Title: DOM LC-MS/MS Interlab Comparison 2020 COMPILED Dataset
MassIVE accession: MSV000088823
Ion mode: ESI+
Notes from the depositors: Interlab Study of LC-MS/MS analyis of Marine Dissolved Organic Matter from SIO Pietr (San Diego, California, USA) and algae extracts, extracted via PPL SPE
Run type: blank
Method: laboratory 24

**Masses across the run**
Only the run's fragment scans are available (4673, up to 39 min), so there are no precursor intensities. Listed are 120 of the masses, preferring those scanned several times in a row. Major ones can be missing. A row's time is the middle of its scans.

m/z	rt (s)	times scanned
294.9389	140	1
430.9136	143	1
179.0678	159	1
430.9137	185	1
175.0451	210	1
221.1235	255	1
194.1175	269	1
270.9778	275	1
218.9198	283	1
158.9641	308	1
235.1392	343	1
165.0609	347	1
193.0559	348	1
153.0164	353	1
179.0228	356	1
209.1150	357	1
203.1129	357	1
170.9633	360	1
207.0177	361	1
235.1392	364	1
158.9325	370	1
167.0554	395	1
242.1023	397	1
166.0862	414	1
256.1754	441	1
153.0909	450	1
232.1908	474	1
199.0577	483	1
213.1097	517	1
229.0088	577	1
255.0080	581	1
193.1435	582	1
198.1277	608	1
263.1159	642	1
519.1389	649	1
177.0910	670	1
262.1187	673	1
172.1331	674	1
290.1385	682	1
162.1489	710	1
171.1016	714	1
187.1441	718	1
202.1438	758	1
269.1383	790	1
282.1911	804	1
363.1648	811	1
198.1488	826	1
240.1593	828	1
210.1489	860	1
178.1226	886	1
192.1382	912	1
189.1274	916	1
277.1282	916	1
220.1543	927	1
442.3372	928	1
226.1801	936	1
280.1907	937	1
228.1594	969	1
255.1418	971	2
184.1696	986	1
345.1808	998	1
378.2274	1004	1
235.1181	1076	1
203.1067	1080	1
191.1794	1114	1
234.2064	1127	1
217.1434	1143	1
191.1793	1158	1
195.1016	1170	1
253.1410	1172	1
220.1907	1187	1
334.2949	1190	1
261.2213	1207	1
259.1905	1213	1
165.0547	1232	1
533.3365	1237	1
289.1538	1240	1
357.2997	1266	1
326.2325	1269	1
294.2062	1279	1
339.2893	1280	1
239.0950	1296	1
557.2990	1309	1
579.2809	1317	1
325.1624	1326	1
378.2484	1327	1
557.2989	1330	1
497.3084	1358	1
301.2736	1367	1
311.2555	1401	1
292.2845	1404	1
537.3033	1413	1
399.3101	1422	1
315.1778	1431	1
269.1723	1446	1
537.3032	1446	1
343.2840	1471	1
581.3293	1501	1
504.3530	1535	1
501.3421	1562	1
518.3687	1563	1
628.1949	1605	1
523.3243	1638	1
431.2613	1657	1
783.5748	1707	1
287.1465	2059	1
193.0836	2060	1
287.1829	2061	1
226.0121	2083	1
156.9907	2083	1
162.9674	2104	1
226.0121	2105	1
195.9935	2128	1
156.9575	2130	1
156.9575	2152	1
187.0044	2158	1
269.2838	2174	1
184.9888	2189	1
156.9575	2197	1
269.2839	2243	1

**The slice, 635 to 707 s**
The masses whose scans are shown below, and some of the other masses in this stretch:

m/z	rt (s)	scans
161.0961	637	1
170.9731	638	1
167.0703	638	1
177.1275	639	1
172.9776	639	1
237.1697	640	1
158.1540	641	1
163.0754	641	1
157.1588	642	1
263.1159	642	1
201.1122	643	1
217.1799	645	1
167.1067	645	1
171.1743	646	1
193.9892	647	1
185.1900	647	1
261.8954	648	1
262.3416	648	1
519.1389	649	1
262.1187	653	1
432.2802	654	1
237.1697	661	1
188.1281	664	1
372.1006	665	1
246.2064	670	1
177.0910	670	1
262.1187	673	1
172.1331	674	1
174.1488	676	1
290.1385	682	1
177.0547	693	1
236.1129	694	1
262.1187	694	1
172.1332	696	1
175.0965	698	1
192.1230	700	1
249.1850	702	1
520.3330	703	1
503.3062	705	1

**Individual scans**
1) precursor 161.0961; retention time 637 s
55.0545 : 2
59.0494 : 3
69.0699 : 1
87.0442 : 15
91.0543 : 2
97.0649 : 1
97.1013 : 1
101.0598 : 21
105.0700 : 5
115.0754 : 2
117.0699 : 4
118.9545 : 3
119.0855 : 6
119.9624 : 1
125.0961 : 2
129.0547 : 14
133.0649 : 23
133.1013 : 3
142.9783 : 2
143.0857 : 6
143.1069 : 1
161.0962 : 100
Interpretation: The ion is C11H13O+.

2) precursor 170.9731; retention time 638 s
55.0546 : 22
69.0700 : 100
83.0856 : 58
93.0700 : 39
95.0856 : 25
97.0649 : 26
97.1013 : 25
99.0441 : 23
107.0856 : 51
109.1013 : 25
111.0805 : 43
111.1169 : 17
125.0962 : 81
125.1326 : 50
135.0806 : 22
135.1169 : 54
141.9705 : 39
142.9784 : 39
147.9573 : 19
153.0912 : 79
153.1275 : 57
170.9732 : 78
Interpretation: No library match. Formula: undetermined. Losses from the precursor: CO to 142.9784.

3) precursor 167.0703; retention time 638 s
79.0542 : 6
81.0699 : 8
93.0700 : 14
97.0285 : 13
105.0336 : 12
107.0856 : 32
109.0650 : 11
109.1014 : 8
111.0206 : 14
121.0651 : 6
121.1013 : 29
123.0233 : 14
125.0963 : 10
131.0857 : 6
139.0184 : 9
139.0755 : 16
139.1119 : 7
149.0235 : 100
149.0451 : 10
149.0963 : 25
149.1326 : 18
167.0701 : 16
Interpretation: C9H11O3+; most likely C9H10O3 as [M+H]+. No structure assigned.

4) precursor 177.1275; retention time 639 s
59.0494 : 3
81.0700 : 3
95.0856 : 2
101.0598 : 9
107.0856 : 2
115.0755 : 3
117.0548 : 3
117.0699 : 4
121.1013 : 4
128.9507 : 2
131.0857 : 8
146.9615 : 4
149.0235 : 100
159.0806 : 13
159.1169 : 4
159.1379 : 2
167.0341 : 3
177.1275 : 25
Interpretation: Best ion formula, uncertain: C12H17O+. Possibly formed in the source. Some main peaks are unassigned, so the spectrum may be mixed.

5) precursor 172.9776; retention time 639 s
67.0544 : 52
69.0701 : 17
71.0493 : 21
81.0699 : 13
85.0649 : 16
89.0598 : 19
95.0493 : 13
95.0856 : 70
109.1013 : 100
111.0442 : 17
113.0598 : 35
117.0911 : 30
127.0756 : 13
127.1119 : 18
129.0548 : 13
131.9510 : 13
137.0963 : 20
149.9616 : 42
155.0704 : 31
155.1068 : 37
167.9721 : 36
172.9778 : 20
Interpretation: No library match. Formula: undetermined.

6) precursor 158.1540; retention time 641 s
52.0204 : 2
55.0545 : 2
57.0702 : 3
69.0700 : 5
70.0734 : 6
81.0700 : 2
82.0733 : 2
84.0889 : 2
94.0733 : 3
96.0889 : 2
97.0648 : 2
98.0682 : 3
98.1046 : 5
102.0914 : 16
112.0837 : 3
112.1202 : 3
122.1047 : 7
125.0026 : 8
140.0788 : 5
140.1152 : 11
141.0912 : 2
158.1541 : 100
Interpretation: C9H20NO+; most likely C9H19NO as [M+H]+. No structure assigned.

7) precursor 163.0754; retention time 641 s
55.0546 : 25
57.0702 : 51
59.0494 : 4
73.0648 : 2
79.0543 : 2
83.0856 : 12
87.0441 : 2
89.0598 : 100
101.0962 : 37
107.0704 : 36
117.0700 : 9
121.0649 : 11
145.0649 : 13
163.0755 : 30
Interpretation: The ion is C10H11O2+.

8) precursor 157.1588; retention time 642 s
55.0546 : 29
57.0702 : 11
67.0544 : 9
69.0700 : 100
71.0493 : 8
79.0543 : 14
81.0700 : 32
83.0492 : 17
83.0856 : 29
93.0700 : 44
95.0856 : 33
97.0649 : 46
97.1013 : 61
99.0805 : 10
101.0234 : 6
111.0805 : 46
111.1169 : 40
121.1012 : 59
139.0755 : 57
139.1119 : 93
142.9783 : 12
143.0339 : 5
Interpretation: C10H21O+; most likely C10H20O as [M+H]+. No structure assigned.

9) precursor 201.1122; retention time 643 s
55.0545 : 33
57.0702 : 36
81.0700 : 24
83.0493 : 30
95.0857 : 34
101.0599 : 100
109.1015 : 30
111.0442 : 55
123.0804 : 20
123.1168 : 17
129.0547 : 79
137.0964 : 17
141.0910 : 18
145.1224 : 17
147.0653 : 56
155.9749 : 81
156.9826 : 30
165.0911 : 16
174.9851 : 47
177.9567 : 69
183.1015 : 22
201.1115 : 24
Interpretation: Possibly a dimer of the ion at 101.0599. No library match. Formula: undetermined. Losses from the precursor: H2O to 183.1015, C2H4O2 to 141.0910, CH2O2 + H2O to 137.0964, C6H10O4 to 55.0545. Small ions: 147.0653 C6H11O4+, 145.1224 C8H17O2+, 141.0910 C8H13O2+, 137.0964 C9H13O+, 129.0547 C6H9O3+, 123.1168 C9H15+, 123.0804 C8H11O+, 111.0442 C6H7O2+, 109.1015 C8H13+, 101.0599 C5H9O2+, 95.0857 C7H11+, 83.0493 C5H7O+, 81.0700 C6H9+, 57.0702 C4H9+, 55.0545 C4H7+.

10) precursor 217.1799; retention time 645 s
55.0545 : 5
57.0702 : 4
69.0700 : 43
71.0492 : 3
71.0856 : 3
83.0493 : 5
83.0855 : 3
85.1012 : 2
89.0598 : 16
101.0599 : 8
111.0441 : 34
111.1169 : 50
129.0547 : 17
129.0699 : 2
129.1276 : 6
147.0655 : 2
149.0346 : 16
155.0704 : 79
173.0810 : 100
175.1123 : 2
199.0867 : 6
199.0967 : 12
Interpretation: C12H25O3+; most likely C12H24O3 as [M+H]+. No structure assigned.

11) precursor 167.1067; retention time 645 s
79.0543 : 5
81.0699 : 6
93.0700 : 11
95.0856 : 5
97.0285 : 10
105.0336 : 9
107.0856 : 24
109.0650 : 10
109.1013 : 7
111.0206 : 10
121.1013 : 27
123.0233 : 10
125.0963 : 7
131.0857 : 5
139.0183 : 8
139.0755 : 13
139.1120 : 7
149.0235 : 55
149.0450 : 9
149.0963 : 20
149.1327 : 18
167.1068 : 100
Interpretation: C10H15O2+; most likely C10H14O2 as [M+H]+. No structure assigned. (p = 0.78).
Assigned peaks:
- 167.1068: C10H15O2+ (precursor)
- 149.0963: C10H13O+ loss of H2O
- 139.1120: C9H15O+ loss of CO
- 139.0755: C8H11O2+ loss of C2H4
- 131.0857: C10H11+ loss of 2 H2O
- 125.0963: C8H13O+ loss of C2H2O
- 121.1013: C9H13+ loss of CH2O2
- 109.1013: C8H13+ loss of C2H2O2
- 109.0650: C7H9O+ loss of C3H6O
- 107.0856: C8H11+ loss of C2H4O2
- 105.0336: C7H5O+
- 97.0285: C5H5O2+ loss of C5H10
- 95.0856: C7H11+ loss of C3H4O2
- 93.0700: C7H9+ loss of C3H6O2
- 81.0699: C6H9+ loss of C4H6O2
- 79.0543: C6H7+ loss of C4H8O2

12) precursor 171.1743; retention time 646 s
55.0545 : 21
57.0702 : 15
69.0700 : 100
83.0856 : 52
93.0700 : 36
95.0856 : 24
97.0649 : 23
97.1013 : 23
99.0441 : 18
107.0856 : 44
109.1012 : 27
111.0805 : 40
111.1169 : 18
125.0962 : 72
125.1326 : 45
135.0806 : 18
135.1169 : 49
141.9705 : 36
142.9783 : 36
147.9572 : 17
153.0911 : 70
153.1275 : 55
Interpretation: C11H23O+; most likely C11H22O as [M+H]+. No structure assigned. Some main peaks are unassigned, so the spectrum may be mixed.

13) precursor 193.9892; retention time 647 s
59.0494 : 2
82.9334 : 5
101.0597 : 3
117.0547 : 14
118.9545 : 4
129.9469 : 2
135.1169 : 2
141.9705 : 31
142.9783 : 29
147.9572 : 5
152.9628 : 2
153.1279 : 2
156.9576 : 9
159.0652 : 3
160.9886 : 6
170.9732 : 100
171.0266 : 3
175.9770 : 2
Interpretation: Reads as inorganic or metal-containing ion. (p = 0.80)

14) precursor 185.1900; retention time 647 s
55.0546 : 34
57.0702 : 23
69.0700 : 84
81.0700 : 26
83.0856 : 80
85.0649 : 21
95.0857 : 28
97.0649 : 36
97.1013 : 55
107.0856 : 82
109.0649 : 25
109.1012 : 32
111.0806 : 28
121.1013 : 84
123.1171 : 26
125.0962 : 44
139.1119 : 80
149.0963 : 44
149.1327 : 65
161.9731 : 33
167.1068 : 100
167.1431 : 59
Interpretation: C12H25O+; most likely C12H24O as [M+H]+. No structure assigned. Some main peaks are unassigned, so the spectrum may be mixed.

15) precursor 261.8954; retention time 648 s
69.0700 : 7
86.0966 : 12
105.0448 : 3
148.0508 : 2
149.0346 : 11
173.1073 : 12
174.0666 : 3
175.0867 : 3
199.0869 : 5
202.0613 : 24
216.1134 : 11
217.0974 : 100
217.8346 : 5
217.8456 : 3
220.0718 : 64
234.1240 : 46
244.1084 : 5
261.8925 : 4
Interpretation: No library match. Formula: undetermined.

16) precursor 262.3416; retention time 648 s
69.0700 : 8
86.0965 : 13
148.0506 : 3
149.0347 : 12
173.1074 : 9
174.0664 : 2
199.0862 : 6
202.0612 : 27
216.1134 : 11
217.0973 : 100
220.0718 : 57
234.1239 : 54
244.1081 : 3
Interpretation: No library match. Formula: undetermined.

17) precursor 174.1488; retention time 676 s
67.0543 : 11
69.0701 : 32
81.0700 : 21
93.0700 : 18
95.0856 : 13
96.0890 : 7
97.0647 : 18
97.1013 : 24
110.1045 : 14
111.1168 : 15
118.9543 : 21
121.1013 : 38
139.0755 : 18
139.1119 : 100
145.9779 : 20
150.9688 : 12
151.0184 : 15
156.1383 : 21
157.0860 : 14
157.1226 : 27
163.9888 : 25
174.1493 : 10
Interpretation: The ion is C9H20NO2+. (p = 1.00).
Assigned peaks:
- 174.1493: C9H20NO2+ (precursor)
- 157.1226: C9H17O2+ loss of NH3
- 156.1383: C9H18NO+ loss of H2O
- 139.1119: C9H15O+ loss of H2O + NH3
- 121.1013: C9H13+ loss of 2 H2O + NH3
- 111.1168: C8H15+ loss of CH5NO2
- 97.1013: C7H13+ loss of C2H7NO2
- 97.0647: C6H9O+
- 95.0856: C7H11+
- 93.0700: C7H9+
- 81.0700: C6H9+
- 69.0701: C5H9+ loss of C4H11NO2
- 67.0543: C5H7+

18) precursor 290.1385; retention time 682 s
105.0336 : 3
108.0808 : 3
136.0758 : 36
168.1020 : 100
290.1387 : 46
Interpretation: Neutral formula C16H19NO4 ([M+H]+); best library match Norcocaine, SMILES c1cccc(C(=O)OC2CC3CCC(N3)C2C(=O)OC)c1.
Assigned peaks:
- 290.1387: C16H20NO4+ (precursor)
- 168.1020: C9H14NO2+ from *C1CC2CCC(N2)C1C(=O)OC
- 136.0758: C8H10NO+ loss of C8H10O3
- 108.0808: C7H10N+ loss of C9H10O4
- 105.0336: C7H5O+ benzoyl

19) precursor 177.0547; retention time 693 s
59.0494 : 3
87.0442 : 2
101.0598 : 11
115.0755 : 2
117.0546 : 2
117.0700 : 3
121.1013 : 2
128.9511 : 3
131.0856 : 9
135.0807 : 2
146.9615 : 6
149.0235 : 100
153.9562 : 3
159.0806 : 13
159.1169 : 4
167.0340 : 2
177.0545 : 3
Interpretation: [M+H-H2O]+ of C10H10O4; a weak lead is Monoethyl phthalate, CCOC(=O)c1ccccc1C(=O)O or something close to it. (p = 0.61).
Candidates for C10H10O4 [M+H-H2O]+, with the chance of each:
- Monoethyl phthalate, CCOC(=O)c1ccccc1C(=O)O: 0.27
- none of these: 0.73
Assigned peaks:
- 177.0545: C10H9O3+ (precursor)
- 149.0235: C8H5O3+ loss of C2H4

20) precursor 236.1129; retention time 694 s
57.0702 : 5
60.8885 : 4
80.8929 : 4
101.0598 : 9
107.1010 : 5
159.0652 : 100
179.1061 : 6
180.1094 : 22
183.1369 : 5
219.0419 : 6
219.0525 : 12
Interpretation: [M+NH4]+ of C9H14O6; a weak lead is triacetin, CC(=O)OCC(COC(C)=O)OC(C)=O or something close to it. (p = 0.62).
Candidates for C9H14O6 [M+NH4]+, with the chance of each:
- triacetin, CC(=O)OCC(COC(C)=O)OC(C)=O: 0.38
- 1,1-diacetyloxypropan-2-yl acetate, CC(=O)OC(C)C(OC(C)=O)OC(C)=O: 0.08
- none of these: 0.54
Assigned peaks:
- 159.0652: C7H11O4+ loss of C2H7NO2
- 101.0598: C5H9O2+ loss of C4H9NO4
- 57.0702: C4H9+ loss of C5H9NO6

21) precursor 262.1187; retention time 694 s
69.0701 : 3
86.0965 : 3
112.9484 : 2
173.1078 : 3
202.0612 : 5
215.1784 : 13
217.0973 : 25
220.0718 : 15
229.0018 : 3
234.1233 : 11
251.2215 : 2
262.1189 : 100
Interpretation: Likely Imazapyr, CC(C)C1(C)NC(c2ncccc2C(=O)O)=NC1=O (C13H15N3O3, [M+H]+). (p = 0.81). Likely class: Carboxylic acids and derivatives.
Candidates for C13H15N3O3 [M+H]+, with the chance of each:
- Imazapyr, CC(C)C1(C)NC(c2ncccc2C(=O)O)=NC1=O: 0.81
- none of these: 0.19
Assigned peaks:
- 262.1189: C13H16N3O3+ (precursor)
- 234.1233: C12H16N3O2+ loss of CO
- 220.0718: C10H10N3O3+ loss of C3H6
- 217.0973: C12H13N2O2+ loss of CH3NO
- 202.0612: C10H8N3O2+ loss of C3H8O
- 173.1078: C11H13N2+ loss of C2H3NO3
- 86.0965: C5H12N+ loss of C8H4N2O3
- 69.0701: C5H9+ loss of C8H7N3O3

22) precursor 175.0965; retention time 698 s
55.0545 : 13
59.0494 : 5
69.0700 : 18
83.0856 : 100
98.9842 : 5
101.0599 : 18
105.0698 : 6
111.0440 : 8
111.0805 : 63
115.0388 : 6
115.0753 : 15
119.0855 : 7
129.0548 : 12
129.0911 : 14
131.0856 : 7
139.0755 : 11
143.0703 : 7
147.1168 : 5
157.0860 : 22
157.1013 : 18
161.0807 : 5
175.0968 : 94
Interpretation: The ion is C8H15O4+. (p = 1.00). Likely class: Fatty Acyls.
Assigned peaks:
- 175.0968: C8H15O4+ (precursor)
- 161.0807: C7H13O4+ loss of CH2
- 157.0860: C8H13O3+ loss of H2O
- 143.0703: C7H11O3+ loss of CH4O
- 139.0755: C8H11O2+ loss of 2 H2O
- 129.0911: C7H13O2+ loss of CH2O2
- 129.0548: C6H9O3+ loss of C2H6O
- 115.0753: C6H11O2+ loss of C2H4O2
- 115.0388: C5H7O3+ loss of C3H8O
- 111.0805: C7H11O+ loss of CH2O2 + H2O
- 111.0440: C6H7O2+
- 101.0599: C5H9O2+ loss of C3H6O2
- 83.0856: C6H11+ loss of C2H4O4
- 69.0700: C5H9+ loss of C3H6O4
- 59.0494: C3H7O+ loss of C5H8O3
- 55.0545: C4H7+ loss of C4H8O4

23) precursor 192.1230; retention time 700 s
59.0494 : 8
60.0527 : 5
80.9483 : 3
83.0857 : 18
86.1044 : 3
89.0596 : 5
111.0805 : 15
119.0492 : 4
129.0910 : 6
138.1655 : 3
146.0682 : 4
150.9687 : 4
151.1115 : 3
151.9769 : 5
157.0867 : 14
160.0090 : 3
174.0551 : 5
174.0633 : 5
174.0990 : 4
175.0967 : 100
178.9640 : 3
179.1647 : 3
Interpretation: C8H18NO4+; most likely C8H14O4 as [M+NH4]+. No structure assigned. (p = 0.94).
Candidates for C8H14O4 [M+NH4]+, with the chance of each:
- Suberic acid, O=C(O)CCCCCCC(=O)O: 0.24
- 2-Ethyladipic acid, CCC(CCCC(=O)O)C(=O)O: 0.04
- 2-Propylglutaric acid, CCCC(CCC(=O)O)C(=O)O: 0.03
- none of these: 0.69
Assigned peaks:
- 175.0967: C8H15O4+ loss of NH3
- 157.0867: C8H13O3+ loss of H2O + NH3
- 129.0910: C7H13O2+ loss of CH5NO2
- 111.0805: C7H11O+
- 89.0596: C4H9O2+ loss of C4H9NO2
- 83.0857: C6H11+ loss of C2H7NO4
- 59.0494: C3H7O+ loss of C5H11NO3

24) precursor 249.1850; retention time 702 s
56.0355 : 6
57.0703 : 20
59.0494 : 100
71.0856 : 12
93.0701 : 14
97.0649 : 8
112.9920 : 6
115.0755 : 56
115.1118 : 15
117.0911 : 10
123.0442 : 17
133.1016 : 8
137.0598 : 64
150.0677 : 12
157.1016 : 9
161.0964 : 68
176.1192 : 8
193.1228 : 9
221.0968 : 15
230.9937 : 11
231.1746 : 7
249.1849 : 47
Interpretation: The ion is C16H25O2+. (p = 0.98).
Assigned peaks:
- 249.1849: C16H25O2+ (precursor)
- 231.1746: C16H23O+ loss of H2O
- 193.1228: C12H17O2+ loss of C4H8
- 161.0964: C11H13O+ loss of C5H12O
- 150.0677: C9H10O2+•
- 137.0598: C8H9O2+ loss of C8H16
- 133.1016: C10H13+ loss of C6H12O2
- 123.0442: C7H7O2+ loss of C9H18
- 117.0911: C6H13O2+ loss of C10H12
- 115.1118: C7H15O+ loss of C9H10O
- 115.0755: C6H11O2+ loss of C10H14
- 97.0649: C6H9O+ loss of C10H16O
- 93.0701: C7H9+ loss of C9H16O2
- 71.0856: C5H11+ loss of C11H14O2
- 59.0494: C3H7O+ loss of C13H18O
- 57.0703: C4H9+ loss of C12H16O2

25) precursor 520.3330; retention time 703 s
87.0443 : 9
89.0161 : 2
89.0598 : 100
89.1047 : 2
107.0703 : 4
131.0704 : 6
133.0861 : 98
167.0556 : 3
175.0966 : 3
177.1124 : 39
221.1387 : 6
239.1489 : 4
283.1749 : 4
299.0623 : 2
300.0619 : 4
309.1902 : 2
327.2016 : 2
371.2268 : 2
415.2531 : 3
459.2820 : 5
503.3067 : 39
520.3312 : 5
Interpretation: Level 3: C22H46O12 | [M+NH4]+ | undecaethylene glycol or isomer | OCCOCCOCCOCCOCCOCCOCCOCCOCCOCCOCCO. Belongs to Organic oxygen compounds > Organooxygen compounds.
Assigned peaks:
- 520.3312: C22H50NO12+ (precursor)
- 503.3067: C22H47O12+ loss of NH3
- 221.1387: C10H21O5+
- 177.1124: C8H17O4+
- 175.0966: C8H15O4+
- 133.0861: C6H13O3+
- 131.0704: C6H11O3+
- 89.0598: C4H9O2+
- 87.0443: C4H7O2+

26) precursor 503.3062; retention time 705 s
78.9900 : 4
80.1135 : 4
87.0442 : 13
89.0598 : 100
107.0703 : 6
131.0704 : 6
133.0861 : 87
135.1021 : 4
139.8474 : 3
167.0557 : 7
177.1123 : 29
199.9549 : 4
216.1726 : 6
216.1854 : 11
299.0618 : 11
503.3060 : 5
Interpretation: Appears at about the same time as scan 25, and together they fit one molecule, C22H46O12, as [M+NH4]+ there and [M+H]+ here. undecaethylene glycol, C22H46O12, [M+H]+, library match (level 2). SMILES OCCOCCOCCOCCOCCOCCOCCOCCOCCOCCOCCO. (Organic oxygen compounds > Organooxygen compounds).
Assigned peaks:
- 503.3060: C22H47O12+ (precursor)
- 177.1123: C8H17O4+ from *CCOCCOCCOCCO
- 135.1021: C6H15O3+ from *CCOCCOCCO
- 133.0861: C6H13O3+ from *CCOCCOCCO
- 131.0704: C6H11O3+
- 107.0703: C4H11O3+ from *OCCOCCO
- 89.0598: C4H9O2+ from *CCOCCO
- 87.0442: C4H7O2+

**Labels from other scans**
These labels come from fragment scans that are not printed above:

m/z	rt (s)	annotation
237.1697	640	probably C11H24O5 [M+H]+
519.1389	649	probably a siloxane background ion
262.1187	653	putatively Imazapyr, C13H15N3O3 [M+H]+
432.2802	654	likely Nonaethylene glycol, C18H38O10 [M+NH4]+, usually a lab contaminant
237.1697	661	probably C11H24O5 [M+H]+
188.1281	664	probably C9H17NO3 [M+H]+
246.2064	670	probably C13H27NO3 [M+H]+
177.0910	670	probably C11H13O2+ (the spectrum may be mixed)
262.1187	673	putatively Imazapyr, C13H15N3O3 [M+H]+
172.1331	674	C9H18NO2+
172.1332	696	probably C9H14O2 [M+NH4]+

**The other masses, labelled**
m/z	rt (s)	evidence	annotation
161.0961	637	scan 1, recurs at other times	probably C11H13O+ (perhaps background, or a peak's tail)
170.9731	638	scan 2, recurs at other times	unknown (perhaps background, or a peak's tail)
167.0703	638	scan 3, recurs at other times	probably C9H10O3 [M+H]+ (perhaps background, or a peak's tail)
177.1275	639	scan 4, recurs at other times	tentatively C12H17O+ (the spectrum may be mixed) (perhaps background, or a peak's tail)
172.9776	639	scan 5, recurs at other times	unknown (perhaps background, or a peak's tail)
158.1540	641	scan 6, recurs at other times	probably C9H19NO [M+H]+ (perhaps background, or a peak's tail)
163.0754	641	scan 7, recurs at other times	probably C10H11O2+ (perhaps background, or a peak's tail)
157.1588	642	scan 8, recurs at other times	probably C10H20O [M+H]+ (perhaps background, or a peak's tail)
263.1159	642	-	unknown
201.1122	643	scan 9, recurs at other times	unknown (perhaps background, or a peak's tail)
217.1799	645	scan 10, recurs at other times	probably C12H24O3 [M+H]+ (perhaps background, or a peak's tail)
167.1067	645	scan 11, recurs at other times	probably C10H14O2 [M+H]+ (perhaps background, or a peak's tail)
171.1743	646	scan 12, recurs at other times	probably C11H22O [M+H]+ (the spectrum may be mixed) (perhaps background, or a peak's tail)
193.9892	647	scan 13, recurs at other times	probably an inorganic or metal-containing ion (perhaps background, or a peak's tail)
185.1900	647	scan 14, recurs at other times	probably C12H24O [M+H]+ (the spectrum may be mixed) (perhaps background, or a peak's tail)
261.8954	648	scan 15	unknown
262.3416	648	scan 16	unknown
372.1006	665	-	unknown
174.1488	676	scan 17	C9H20NO2+
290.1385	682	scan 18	putatively Norcocaine, C16H19NO4 [M+H]+
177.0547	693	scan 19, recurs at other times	tentatively Monoethyl phthalate or an isomer, C10H10O4 [M+H-H2O]+, usually a lab contaminant (perhaps background, or a peak's tail)
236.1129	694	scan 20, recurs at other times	tentatively triacetin or an isomer, C9H14O6 [M+NH4]+ (perhaps background, or a peak's tail)
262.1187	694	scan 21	likely Imazapyr, C13H15N3O3 [M+H]+
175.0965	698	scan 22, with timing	probably [M+H]+ of the molecule that gives 192.1230 (C8H14O4)
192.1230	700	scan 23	probably C8H14O4 [M+NH4]+
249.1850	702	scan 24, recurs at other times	C16H25O2+ (perhaps background, or a peak's tail)
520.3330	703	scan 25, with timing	probably [M+NH4]+ of the molecule that gives 503.3062 (putatively undecaethylene glycol), usually a lab contaminant
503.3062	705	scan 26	putatively undecaethylene glycol, C22H46O12 [M+H]+, usually a lab contaminant

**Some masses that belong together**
- At 700 s, 2 masses probably come from one molecule, C8H14O4: 192.1230 [M+NH4]+ and 175.0965 [M+H]+.
- At 705 s, 2 masses probably come from one molecule, putatively undecaethylene glycol (C22H46O12), usually a lab contaminant: 503.3062 [M+H]+ and 520.3330 [M+NH4]+.